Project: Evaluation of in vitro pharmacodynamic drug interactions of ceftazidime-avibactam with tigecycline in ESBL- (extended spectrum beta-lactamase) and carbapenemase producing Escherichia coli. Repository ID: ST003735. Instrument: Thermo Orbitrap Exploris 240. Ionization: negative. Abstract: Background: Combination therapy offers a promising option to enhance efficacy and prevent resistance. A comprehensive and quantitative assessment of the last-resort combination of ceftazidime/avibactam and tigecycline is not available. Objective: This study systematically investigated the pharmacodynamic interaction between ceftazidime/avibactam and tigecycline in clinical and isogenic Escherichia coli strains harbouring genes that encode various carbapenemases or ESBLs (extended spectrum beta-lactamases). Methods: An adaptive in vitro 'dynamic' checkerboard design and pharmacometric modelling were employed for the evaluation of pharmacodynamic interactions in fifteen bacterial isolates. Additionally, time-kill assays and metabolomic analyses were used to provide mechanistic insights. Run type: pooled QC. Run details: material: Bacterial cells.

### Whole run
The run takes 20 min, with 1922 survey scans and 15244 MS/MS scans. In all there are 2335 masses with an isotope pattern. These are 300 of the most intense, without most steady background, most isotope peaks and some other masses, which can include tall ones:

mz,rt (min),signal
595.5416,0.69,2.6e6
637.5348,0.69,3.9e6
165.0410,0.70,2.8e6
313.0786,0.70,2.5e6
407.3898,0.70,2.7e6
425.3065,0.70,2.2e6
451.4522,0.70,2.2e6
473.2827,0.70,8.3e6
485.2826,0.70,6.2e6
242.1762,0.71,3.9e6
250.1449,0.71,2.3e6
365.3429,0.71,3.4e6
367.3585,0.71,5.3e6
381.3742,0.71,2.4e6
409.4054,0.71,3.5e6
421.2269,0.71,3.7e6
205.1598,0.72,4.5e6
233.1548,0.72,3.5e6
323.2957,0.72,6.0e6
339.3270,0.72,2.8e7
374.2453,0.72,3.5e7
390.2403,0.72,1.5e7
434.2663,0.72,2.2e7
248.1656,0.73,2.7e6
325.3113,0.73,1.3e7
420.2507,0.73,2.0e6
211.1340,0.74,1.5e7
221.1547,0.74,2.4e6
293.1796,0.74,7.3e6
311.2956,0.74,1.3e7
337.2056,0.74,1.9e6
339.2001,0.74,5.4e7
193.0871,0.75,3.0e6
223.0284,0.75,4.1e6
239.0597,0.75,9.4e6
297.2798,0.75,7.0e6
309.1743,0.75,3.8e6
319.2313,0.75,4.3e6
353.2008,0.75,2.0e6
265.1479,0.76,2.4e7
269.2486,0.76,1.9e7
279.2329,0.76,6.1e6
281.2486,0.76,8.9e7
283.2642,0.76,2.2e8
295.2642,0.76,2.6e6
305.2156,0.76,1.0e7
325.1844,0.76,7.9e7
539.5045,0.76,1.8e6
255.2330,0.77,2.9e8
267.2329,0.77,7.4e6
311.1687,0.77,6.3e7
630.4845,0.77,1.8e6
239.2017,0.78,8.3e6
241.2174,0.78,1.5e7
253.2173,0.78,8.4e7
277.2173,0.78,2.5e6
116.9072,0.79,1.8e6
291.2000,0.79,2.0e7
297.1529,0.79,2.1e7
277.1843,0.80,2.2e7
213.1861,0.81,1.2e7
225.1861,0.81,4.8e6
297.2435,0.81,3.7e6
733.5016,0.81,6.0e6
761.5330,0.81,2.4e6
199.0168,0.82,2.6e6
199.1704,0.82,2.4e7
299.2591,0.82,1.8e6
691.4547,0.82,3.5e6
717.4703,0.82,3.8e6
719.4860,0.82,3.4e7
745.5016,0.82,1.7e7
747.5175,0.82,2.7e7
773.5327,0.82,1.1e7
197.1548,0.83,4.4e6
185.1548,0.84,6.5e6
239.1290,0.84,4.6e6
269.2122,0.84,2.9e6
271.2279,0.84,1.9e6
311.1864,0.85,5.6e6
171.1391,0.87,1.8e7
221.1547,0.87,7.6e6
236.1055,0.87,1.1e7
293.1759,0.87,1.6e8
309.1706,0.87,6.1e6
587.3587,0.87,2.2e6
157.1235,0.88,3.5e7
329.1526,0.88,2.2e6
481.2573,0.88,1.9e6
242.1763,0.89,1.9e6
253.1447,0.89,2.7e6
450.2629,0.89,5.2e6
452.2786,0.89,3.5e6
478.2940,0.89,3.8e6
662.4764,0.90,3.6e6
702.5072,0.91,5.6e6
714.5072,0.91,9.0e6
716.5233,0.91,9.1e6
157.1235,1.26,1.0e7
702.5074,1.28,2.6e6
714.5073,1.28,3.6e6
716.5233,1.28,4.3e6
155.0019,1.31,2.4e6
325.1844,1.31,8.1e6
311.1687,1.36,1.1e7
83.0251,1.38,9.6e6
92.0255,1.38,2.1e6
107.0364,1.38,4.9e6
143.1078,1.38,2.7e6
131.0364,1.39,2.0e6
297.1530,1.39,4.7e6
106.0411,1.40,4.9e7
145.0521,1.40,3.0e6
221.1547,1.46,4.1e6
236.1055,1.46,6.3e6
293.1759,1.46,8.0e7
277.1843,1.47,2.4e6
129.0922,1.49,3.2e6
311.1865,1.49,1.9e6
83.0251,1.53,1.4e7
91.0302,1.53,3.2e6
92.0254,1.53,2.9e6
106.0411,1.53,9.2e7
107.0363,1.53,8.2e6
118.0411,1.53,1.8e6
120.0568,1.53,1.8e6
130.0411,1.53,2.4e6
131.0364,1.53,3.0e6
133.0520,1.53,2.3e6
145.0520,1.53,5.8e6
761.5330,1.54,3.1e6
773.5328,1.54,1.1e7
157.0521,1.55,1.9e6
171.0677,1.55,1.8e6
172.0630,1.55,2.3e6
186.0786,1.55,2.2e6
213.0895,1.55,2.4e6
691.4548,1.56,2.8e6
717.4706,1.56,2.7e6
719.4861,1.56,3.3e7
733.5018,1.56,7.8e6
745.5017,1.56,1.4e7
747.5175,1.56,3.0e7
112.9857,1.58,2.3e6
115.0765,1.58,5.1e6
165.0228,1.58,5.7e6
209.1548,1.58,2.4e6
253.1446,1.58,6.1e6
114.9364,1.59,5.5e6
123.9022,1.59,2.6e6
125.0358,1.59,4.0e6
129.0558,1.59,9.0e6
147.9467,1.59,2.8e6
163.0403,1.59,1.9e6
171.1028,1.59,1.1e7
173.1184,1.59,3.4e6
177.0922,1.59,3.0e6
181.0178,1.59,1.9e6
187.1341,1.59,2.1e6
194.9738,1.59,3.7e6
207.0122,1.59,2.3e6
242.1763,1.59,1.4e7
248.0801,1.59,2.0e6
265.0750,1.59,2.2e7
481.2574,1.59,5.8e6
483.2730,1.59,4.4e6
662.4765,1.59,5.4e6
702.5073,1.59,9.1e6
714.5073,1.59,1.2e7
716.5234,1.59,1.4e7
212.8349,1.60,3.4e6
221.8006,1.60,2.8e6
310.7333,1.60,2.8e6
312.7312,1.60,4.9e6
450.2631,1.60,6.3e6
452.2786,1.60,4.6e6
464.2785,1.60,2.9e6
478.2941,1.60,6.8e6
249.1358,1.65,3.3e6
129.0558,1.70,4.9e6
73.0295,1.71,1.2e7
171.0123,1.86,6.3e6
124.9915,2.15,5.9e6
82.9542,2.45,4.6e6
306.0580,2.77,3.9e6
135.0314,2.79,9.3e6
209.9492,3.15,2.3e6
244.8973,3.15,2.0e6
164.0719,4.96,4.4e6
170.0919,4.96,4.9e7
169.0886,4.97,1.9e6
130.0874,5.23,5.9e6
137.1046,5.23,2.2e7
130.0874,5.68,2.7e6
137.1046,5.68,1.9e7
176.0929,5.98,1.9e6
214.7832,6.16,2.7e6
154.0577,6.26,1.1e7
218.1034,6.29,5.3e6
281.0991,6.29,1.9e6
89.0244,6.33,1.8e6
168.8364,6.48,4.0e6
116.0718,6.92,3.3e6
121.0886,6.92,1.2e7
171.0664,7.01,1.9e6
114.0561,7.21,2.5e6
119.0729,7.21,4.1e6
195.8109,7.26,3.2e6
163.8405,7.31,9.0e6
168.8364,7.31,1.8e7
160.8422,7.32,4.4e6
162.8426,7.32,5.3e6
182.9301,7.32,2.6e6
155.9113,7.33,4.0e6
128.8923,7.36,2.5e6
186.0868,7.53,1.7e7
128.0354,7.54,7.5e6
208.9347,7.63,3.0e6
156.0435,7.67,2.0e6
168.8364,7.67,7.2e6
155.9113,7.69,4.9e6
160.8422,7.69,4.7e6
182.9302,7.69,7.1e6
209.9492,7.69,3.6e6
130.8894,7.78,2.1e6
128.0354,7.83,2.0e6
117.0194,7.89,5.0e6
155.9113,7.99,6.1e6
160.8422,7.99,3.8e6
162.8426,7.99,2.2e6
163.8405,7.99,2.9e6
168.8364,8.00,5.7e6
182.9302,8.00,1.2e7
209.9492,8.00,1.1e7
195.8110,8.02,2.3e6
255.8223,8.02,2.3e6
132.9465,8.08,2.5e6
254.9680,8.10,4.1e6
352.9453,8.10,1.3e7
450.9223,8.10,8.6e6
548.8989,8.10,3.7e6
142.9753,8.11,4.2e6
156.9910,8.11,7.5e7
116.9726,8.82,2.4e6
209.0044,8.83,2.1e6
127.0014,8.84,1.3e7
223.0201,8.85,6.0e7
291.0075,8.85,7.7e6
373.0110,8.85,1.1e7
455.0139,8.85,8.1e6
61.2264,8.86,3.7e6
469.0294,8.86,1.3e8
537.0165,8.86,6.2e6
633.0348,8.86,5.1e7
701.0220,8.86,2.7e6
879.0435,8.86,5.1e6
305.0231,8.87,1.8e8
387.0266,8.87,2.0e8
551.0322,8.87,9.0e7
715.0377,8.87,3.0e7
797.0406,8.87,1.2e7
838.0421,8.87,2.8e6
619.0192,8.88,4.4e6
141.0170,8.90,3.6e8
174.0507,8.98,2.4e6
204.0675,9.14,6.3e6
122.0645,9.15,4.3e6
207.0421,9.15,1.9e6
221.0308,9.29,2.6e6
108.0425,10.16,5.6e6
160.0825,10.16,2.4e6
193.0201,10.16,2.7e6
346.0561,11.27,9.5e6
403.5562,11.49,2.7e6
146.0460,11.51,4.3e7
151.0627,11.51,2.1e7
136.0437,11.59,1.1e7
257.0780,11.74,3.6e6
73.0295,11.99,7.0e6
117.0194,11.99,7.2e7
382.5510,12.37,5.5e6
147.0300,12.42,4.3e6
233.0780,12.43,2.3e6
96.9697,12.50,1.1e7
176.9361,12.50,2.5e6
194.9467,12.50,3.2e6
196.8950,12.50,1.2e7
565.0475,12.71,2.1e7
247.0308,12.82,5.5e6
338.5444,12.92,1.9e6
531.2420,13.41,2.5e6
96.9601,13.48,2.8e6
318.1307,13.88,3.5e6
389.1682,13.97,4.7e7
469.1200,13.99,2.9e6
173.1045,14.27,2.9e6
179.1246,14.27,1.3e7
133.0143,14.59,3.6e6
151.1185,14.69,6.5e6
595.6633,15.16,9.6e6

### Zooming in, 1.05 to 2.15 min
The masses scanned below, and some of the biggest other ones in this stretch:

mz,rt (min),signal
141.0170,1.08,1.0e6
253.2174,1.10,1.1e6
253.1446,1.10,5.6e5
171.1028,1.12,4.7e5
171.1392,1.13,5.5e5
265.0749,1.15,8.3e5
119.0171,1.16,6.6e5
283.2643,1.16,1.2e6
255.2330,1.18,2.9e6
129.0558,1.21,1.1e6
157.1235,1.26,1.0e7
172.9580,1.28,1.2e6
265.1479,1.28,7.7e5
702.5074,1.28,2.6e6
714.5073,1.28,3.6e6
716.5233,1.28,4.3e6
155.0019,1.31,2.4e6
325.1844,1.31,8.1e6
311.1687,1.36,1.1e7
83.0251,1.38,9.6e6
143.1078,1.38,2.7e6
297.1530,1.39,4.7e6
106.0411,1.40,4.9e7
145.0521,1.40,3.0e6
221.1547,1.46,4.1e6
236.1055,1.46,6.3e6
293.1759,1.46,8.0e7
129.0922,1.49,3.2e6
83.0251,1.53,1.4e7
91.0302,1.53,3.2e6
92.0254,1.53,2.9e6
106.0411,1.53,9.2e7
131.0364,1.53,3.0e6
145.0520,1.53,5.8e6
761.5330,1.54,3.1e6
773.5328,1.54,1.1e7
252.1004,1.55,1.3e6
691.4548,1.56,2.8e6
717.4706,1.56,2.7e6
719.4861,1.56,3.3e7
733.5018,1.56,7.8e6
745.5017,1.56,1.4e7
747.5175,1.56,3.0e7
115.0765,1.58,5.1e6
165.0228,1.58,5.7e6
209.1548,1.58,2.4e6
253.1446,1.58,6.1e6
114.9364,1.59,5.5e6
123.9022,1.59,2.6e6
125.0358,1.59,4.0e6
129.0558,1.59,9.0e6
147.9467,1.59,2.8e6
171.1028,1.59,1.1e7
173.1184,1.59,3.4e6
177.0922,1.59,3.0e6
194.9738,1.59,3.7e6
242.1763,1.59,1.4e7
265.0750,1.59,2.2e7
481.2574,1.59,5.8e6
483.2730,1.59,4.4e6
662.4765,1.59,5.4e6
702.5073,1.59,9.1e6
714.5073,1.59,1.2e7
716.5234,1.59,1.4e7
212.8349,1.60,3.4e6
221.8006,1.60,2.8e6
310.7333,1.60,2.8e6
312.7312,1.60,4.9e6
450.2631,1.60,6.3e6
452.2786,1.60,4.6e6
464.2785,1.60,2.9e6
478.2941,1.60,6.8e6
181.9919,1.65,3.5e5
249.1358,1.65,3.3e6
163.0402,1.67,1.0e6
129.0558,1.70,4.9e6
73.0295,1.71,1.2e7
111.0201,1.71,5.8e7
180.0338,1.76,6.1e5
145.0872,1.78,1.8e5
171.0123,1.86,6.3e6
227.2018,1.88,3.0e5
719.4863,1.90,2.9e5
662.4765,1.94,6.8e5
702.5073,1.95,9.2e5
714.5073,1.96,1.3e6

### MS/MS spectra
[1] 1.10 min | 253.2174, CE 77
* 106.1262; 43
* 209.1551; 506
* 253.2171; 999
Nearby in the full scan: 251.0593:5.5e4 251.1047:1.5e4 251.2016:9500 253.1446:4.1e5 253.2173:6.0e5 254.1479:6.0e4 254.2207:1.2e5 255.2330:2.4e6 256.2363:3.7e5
Likely formula C16H30O2 ([M-H]-, ion C16H29O2-). This scan alone may not settle the call. Confidence 0.73.
Assigned peaks:
  209.1551 C13H21O2- loss of C3H8
  253.2171 C16H29O2- (precursor)

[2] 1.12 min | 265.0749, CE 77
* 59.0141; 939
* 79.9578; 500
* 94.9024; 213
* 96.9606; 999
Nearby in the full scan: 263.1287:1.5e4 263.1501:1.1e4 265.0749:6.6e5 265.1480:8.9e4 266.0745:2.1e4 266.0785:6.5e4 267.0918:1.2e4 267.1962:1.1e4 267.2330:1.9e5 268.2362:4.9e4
The ion is C10H17O6S-. This scan alone may not settle the call. Confidence 0.96.
Assigned peaks:
  59.0141 C2H3O2-
  96.9606 HO4S-

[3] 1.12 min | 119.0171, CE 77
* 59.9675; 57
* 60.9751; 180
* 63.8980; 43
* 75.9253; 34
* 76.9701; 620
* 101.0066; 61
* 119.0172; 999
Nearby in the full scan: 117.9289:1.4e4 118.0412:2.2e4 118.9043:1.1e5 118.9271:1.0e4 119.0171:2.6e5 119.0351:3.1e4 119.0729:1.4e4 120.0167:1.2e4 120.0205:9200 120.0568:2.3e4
Best ion formula, uncertain: C4H7O2S-. Confidence 0.51. Likely class: Sulfonyls.
Assigned peaks:
  60.9751 CHOS- loss of C3H6O
  76.9701 CHO2S- loss of C3H6
  101.0066 C4H5OS- loss of H2O
  119.0172 C4H7O2S- (precursor)

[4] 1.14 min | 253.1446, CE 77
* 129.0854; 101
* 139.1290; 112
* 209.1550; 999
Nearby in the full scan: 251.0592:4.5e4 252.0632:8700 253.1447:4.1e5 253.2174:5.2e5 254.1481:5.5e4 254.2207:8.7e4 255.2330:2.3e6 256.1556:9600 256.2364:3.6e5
Likely formula C14H22O4 ([M-H]-, ion C14H21O4-). Confidence 0.78. The spectrum may be mixed.
Assigned peaks:
  209.1550 C13H21O2- loss of CO2
Candidates for C14H22O4 [M-H]-, with the chance of each:
  C=C1C(=O)OC(CCCCCCCC)C1C(=O)O 0.36
  4-methyl-2-octyl-5-oxo-2H-furan-3-carboxylic acid, CCCCCCCCC1OC(=O)C(C)=C1C(=O)O 0.04
  something else 0.60

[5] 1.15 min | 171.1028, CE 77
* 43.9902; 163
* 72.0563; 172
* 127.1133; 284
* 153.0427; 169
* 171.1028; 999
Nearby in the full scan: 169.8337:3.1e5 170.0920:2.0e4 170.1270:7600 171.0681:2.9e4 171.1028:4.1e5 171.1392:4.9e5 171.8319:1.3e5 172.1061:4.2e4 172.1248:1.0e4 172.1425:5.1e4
Likely formula C9H16O3 ([M-H]-, ion C9H15O3-). Confidence 0.85. The spectrum may be mixed.
Assigned peaks:
  127.1133 C8H15O- loss of CO2
  171.1028 C9H15O3- (precursor)
Candidates for C9H16O3 [M-H]-, with the chance of each:
  3-oxo-nonanoic acid, CCCCCCC(=O)CC(=O)O 0.14
  FA 9:1+1O, O=CCCCCCCCC(=O)O 0.06
  7-methyl-3-oxooctanoic acid, CC(C)CCCC(=O)CC(=O)O 0.05
  something else 0.75

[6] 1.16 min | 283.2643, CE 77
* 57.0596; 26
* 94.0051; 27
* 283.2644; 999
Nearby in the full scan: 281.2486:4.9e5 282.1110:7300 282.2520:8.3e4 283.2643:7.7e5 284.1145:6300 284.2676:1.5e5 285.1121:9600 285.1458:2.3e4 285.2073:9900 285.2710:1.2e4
Best ion formula, uncertain: C18H35O2-. This scan alone may not settle the call.

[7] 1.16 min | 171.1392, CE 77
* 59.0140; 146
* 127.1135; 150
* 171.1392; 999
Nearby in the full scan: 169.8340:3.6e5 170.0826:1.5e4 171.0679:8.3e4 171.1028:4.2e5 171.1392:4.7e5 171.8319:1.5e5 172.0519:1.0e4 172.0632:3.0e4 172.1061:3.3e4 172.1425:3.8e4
Likely formula C10H20O2 ([M-H]-, ion C10H19O2-). This scan alone may not settle the call. Confidence 0.76. The spectrum may be mixed.
Assigned peaks:
  59.0140 C2H3O2-
  127.1135 C8H15O- loss of C2H4O
  171.1392 C10H19O2- (precursor)

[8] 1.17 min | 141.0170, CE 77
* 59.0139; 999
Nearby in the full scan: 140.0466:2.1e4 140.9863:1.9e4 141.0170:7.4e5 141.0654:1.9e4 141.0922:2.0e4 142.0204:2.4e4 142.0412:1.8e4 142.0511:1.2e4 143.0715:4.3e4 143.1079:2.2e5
Best ion formula, uncertain: C4H6NaO4-. Another ion of the same compound would help confirm this. Confidence 0.88.
Assigned peaks:
  59.0139 C2H3O2- loss of C2H3NaO2

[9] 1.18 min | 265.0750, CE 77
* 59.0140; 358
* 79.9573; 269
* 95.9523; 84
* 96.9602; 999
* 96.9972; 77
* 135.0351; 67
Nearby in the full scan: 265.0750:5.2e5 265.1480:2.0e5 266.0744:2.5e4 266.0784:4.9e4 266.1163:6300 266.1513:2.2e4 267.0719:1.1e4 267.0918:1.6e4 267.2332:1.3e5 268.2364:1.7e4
Best ion formula, uncertain: C10H17O6S-. Confidence 0.72.
Assigned peaks:
  59.0140 C2H3O2-
  96.9602 HO4S-
  96.9972 CH5O3S-

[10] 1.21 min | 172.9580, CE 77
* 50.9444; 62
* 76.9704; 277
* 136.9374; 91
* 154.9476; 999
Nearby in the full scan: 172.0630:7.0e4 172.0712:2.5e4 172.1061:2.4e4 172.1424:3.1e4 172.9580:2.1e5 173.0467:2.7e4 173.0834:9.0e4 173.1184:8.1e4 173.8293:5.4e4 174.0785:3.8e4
Best ion formula, uncertain: C2H5O5S2-. This scan alone may not settle the call. Confidence 0.75. The spectrum may be mixed.
Assigned peaks:
  76.9704 CHO2S- loss of CH4O3S
  136.9374 C2HO3S2- loss of 2 H2O
  154.9476 C2H3O4S2- loss of H2O

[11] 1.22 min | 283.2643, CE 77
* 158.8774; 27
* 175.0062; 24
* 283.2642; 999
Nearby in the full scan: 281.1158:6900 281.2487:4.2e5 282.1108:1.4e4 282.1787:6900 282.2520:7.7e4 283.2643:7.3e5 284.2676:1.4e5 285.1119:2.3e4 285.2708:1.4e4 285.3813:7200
The ion is C18H35O2-. This scan alone may not settle the call.

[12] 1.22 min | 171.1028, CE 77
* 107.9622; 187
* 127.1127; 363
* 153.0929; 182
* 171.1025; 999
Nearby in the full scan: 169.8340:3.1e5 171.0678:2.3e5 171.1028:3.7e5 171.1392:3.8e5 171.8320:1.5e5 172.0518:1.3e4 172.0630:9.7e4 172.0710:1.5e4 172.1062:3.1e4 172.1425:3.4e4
Likely formula C9H16O3 ([M-H]-, ion C9H15O3-). Confidence 0.88. The spectrum may be mixed.
Assigned peaks:
  127.1127 C8H15O- loss of CO2
  153.0929 C9H13O2- loss of H2O
  171.1025 C9H15O3- (precursor)
Candidates for C9H16O3 [M-H]-, with the chance of each:
  2,5,5-trimethyl-4-oxohexanoic acid, CC(CC(=O)C(C)(C)C)C(=O)O 0.14
  4-oxononanoic acid, CCCCCC(=O)CCC(=O)O 0.09
  FA 9:1+1O, O=CCCCCCCCC(=O)O 0.08
  something else 0.69

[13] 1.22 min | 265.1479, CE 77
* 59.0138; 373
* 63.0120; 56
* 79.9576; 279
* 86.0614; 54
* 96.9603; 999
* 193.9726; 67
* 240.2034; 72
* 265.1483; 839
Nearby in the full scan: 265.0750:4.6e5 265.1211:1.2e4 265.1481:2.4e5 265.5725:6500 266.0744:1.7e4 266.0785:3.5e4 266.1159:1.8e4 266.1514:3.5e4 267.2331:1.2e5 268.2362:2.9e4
Tentatively Dodecyl sulfate, CCCCCCCCCCCCOS(=O)(=O)O or a related isomer (C12H26O4S, [M-H]-). Confidence 0.60. Likely class: Organic sulfuric acids and derivatives. The spectrum may be mixed.
Assigned peaks:
  59.0138 C2H3O2-
  96.9603 HO4S-
  265.1483 C12H25O4S- (precursor)

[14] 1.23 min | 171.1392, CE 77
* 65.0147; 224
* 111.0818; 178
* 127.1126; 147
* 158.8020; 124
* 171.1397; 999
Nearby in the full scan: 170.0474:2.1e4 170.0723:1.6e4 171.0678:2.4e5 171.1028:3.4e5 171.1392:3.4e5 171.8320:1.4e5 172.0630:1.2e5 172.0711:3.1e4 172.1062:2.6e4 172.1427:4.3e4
Likely formula C10H20O2 ([M-H]-, ion C10H19O2-). The spectrum may be mixed.

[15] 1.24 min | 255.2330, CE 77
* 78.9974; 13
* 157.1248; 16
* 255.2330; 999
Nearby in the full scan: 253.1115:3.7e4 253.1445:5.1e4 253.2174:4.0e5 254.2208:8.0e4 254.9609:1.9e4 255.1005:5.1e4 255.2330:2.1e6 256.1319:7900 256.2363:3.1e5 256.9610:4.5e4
The ion is C16H31O2-. This scan alone may not settle the call.

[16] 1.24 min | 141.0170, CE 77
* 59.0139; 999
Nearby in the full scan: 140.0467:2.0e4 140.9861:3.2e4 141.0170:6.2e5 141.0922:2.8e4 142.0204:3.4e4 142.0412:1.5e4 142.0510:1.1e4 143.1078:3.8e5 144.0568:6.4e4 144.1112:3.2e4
Best ion formula, uncertain: C4H6NaO4-. Another ion of the same compound would help confirm this. Confidence 0.90.
Assigned peaks:
  59.0139 C2H3O2- loss of C2H3NaO2

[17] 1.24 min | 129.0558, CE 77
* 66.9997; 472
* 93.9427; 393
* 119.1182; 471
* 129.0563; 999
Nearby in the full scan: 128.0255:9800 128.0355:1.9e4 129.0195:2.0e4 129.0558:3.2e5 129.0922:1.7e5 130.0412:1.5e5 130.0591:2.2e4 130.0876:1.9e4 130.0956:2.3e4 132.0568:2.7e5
The ion is C6H9O3-.

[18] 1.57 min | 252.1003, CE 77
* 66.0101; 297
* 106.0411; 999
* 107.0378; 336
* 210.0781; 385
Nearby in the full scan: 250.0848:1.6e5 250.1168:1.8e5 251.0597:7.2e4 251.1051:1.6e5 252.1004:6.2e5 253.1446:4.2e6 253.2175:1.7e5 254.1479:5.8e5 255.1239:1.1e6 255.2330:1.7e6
Tentatively Triamterene, Nc1nc(N)c2nc(-c3ccccc3)c(N)nc2n1 or a related isomer (C12H11N7, [M-H]-). Confidence 0.52.
Assigned peaks:
  106.0411 C5H4N3-
  210.0781 C11H8N5- loss of CH2N2
Candidates for C12H11N7 [M-H]-, with the chance of each:
  Triamterene, Nc1nc(N)c2nc(-c3ccccc3)c(N)nc2n1 0.48
  ampyrimine, Nc1nc(N)c2c(-c3ccccc3)nc(N)nc2n1 0.06
  something else 0.46

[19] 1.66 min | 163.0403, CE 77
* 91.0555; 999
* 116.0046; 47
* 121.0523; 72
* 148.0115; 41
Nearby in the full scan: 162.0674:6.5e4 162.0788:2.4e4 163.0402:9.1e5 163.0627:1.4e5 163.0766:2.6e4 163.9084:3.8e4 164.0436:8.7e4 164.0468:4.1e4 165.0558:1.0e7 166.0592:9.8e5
Likely formula C9H8O3 ([M-H]-, ion C9H7O3-). Confidence 0.94.
Assigned peaks:
  91.0555 C7H7- loss of C2O3
Candidates for C9H8O3 [M-H]-, with the chance of each:
  Phenylpyruvic acid, O=C(O)C(=O)Cc1ccccc1 0.36
  something else 0.64

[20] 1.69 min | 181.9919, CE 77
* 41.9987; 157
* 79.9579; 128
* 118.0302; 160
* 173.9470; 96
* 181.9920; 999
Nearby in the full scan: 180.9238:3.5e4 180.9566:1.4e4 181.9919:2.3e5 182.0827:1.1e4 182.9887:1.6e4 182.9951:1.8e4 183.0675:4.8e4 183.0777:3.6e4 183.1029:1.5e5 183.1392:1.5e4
Likely formula C7H5NO3S ([M-H]-, ion C7H4NO3S-). Confidence 0.97.
Assigned peaks:
  41.9987 CNO-
  118.0302 C7H4NO- loss of O2S
  181.9920 C7H4NO3S- (precursor)
Candidates for C7H5NO3S [M-H]-, with the chance of each:
  Saccharin, O=C1NS(=O)(=O)c2ccccc21 0.39
  4-cyanobenzenesulfonic acid, N#Cc1ccc(S(=O)(=O)O)cc1 0.07
  something else 0.54

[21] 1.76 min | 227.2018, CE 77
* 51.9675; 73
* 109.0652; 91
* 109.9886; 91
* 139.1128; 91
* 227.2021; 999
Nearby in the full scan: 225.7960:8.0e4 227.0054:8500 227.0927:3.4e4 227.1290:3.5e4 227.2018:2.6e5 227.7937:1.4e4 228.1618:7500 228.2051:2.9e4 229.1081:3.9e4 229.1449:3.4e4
The ion is C14H27O2-. Possibly formed in the source. Confidence 0.96.
Assigned peaks:
  109.0652 C7H9O-
  139.1128 C9H15O- loss of C5H12O
  227.2021 C14H27O2- (precursor)

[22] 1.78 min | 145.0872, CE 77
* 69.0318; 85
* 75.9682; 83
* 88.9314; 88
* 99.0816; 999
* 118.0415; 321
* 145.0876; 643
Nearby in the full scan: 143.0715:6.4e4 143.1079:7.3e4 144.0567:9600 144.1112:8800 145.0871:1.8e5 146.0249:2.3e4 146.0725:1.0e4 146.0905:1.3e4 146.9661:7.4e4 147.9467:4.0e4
The ion is C7H13O3-. Confidence 0.99.
Assigned peaks:
  99.0816 C6H11O- loss of CH2O2
  145.0876 C7H13O3- (precursor)

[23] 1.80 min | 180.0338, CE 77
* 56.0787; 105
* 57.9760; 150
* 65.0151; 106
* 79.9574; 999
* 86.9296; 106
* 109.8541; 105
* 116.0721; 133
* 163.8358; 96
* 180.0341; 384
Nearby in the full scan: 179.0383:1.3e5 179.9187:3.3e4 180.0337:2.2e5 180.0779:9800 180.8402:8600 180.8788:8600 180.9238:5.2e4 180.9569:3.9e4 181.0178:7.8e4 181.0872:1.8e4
Likely formula C5H11NO4S ([M-H]-, ion C5H10NO4S-). Confidence 0.95.
Assigned peaks:
  57.9760 CNS-
  116.0721 C5H10NO2- loss of O2S
  180.0341 C5H10NO4S- (precursor)
Candidates for C5H11NO4S [M-H]-, with the chance of each:
  diethylamino(oxo)methanesulfonic acid, CCN(CC)C(=O)S(=O)(=O)O 0.16
  CC(C)C(N)C(=O)S(=O)(=O)O (in silico) 0.08
  Acamprosate, CC(=O)NCCCS(=O)(=O)O 0.07
  something else 0.69

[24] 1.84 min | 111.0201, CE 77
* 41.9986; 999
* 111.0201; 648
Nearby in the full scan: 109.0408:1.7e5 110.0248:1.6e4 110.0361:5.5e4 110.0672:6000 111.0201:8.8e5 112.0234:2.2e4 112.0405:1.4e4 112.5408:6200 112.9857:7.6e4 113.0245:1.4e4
The ion is C4H3N2O2-. This scan alone may not settle the call. Confidence 0.98.
Assigned peaks:
  41.9986 CNO- loss of C3H3NO
  111.0201 C4H3N2O2- (precursor)

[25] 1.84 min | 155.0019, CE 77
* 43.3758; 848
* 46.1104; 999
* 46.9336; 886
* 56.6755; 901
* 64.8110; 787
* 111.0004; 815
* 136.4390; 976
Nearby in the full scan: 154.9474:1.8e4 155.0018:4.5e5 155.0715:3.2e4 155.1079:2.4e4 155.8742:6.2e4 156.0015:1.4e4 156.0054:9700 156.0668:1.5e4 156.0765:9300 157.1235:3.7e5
Best ion formula, uncertain: C3H7O5S-. This scan alone may not settle the call. Some main peaks are unassigned, so the spectrum may be mixed.

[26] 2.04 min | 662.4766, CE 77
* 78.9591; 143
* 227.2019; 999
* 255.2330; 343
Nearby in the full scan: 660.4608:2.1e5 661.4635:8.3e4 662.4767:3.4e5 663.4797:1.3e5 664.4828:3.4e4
[M-H]- of PE 14:0_16:0, C35H70NO8P (rule-based lipid annotation).
Assigned peaks:
  78.9591 O3P-
  227.2019 C14H27O2-
  255.2330 C16H31O2-

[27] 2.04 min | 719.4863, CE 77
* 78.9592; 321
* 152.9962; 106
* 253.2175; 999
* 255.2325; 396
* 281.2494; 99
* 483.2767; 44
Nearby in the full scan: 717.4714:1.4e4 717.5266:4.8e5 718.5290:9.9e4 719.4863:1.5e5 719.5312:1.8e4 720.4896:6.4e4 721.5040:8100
Fragments are those of a phosphatidylglycerol (or its isomer BMP). Mass fits PG 16:0_16:1, C38H73O10P, as [M-H]-. Chain lengths come from the fragments; sn-positions and double-bond positions are open.
Assigned peaks:
  78.9592 O3P-
  152.9962 C3H6O5P-
  253.2175 C16H29O2-
  255.2325 C16H31O2-
  281.2494 C18H33O2-

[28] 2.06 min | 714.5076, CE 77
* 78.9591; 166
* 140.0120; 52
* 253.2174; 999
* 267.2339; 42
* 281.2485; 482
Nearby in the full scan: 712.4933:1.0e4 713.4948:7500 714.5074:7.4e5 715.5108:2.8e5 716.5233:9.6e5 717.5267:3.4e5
[M-H]- of PE 16:1_18:1, C39H74NO8P (rule-based lipid annotation).
Assigned peaks:
  78.9591 O3P-
  140.0120 C2H7NO4P-
  253.2174 C16H29O2-
  267.2339 C17H31O2-
  281.2485 C18H33O2-

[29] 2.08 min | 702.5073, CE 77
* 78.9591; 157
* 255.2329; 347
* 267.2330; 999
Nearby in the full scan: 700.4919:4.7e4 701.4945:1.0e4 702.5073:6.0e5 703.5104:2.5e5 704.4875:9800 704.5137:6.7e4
phosphatidylethanolamine; PE 16:0_17:1; C38H74NO8P; [M-H]-. Chain lengths come from the fragments; sn-positions and double-bond positions are open.
Assigned peaks:
  78.9591 O3P-
  255.2329 C16H31O2-
  267.2330 C17H31O2-

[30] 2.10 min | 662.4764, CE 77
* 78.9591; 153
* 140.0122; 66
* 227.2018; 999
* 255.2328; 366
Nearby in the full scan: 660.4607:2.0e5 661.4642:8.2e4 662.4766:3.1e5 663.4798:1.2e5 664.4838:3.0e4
phosphatidylethanolamine; PE 14:0_16:0; C35H70NO8P; [M-H]-.
Assigned peaks:
  78.9591 O3P-
  140.0122 C2H7NO4P-
  227.2018 C14H27O2-
  255.2328 C16H31O2-

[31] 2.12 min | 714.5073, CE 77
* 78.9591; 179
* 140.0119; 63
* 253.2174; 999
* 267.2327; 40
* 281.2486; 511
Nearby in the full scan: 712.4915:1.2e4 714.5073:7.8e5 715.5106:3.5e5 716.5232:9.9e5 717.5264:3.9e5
Lipid: PE 16:1_18:1 (C39H74NO8P, [M-H]-).
Assigned peaks:
  78.9591 O3P-
  140.0119 C2H7NO4P-
  253.2174 C16H29O2-
  267.2327 C17H31O2-
  281.2486 C18H33O2-

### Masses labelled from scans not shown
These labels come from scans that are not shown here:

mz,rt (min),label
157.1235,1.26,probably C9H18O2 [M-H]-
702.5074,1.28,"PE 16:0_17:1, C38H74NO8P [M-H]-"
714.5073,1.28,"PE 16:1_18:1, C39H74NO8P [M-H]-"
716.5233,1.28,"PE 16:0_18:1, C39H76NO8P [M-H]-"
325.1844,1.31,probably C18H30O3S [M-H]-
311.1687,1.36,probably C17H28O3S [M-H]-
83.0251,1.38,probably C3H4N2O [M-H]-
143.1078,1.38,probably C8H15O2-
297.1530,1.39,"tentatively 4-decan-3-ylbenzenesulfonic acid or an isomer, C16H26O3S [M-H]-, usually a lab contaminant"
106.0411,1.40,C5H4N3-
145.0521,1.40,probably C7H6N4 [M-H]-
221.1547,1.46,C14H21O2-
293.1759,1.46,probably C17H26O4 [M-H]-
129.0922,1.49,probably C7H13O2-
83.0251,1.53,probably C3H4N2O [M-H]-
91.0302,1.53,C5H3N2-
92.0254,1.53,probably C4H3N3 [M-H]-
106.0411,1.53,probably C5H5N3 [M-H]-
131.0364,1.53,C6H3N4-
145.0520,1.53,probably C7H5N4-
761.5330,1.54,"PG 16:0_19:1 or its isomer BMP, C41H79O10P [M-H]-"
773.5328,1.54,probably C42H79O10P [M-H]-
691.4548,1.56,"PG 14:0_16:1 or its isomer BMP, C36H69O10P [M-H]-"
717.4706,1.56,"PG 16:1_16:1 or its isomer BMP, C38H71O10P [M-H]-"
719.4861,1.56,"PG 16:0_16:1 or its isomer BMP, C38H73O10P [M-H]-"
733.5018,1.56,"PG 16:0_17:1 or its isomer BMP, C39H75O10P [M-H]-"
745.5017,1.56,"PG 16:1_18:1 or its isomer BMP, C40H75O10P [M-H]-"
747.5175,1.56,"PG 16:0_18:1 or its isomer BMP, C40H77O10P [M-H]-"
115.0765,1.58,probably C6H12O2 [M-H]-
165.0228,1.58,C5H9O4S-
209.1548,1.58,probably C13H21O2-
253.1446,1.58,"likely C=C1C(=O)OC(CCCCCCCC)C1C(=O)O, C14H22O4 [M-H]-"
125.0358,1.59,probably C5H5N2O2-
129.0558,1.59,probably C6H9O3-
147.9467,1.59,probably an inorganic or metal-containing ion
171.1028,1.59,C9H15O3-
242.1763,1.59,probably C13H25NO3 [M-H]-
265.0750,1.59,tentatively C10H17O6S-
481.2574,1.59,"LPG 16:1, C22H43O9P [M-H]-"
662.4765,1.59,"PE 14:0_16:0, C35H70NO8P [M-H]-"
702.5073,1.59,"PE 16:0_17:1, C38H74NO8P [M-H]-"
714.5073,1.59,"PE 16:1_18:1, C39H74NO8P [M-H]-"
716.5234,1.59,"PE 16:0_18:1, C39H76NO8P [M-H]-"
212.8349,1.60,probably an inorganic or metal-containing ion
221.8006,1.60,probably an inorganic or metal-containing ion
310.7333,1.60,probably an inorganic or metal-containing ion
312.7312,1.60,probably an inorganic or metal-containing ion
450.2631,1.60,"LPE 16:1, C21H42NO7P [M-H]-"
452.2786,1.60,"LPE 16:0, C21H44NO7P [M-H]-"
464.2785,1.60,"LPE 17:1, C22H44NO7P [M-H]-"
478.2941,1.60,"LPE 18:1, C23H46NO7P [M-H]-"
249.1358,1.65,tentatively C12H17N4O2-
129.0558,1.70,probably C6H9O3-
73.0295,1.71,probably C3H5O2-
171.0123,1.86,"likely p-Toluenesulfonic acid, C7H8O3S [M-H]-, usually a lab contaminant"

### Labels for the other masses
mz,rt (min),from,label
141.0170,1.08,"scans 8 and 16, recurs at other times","tentatively C4H6NaO4- (perhaps background, or a peak's tail)"
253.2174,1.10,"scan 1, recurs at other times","probably C16H30O2 [M-H]- (perhaps background, or a peak's tail)"
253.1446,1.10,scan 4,probably C14H22O4 [M-H]- (the spectrum may be mixed)
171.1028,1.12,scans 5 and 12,probably C9H16O3 [M-H]- (the spectrum may be mixed)
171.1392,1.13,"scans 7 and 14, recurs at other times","probably C10H20O2 [M-H]- (the spectrum may be mixed) (perhaps background, or a peak's tail)"
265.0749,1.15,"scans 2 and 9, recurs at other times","probably C10H17O6S- (perhaps background, or a peak's tail)"
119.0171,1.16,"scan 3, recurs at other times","tentatively C4H7O2S- (perhaps background, or a peak's tail)"
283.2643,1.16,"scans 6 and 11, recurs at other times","tentatively C18H35O2- (perhaps background, or a peak's tail)"
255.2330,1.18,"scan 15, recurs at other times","probably C16H31O2- (perhaps background, or a peak's tail)"
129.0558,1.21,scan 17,probably C6H9O3-
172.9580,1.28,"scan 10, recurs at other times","tentatively C2H5O5S2- (the spectrum may be mixed) (perhaps background, or a peak's tail)"
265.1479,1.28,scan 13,"tentatively Dodecyl sulfate or an isomer, C12H26O4S [M-H]- (the spectrum may be mixed), usually a lab contaminant"
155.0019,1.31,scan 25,tentatively C3H7O5S- (the spectrum may be mixed)
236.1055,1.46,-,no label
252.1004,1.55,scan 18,"tentatively Triamterene or an isomer, C12H11N7 [M-H]-"
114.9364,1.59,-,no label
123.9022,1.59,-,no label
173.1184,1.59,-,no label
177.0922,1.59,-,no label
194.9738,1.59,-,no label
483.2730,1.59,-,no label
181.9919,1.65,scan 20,probably C7H5NO3S [M-H]-
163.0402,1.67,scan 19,probably C9H8O3 [M-H]-
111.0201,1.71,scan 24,probably C4H3N2O2-
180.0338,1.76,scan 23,probably C5H11NO4S [M-H]-
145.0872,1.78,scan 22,C7H13O3-
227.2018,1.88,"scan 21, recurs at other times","C14H27O2- (perhaps background, or a peak's tail)"
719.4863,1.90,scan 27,"PG 16:0_16:1 or its isomer BMP, C38H73O10P [M-H]-"
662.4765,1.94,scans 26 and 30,"PE 14:0_16:0, C35H70NO8P [M-H]-"
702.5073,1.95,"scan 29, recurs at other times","PE 16:0_17:1, C38H74NO8P [M-H]- (perhaps background, or a peak's tail)"
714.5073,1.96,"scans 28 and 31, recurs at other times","PE 16:1_18:1, C39H74NO8P [M-H]- (perhaps background, or a peak's tail)"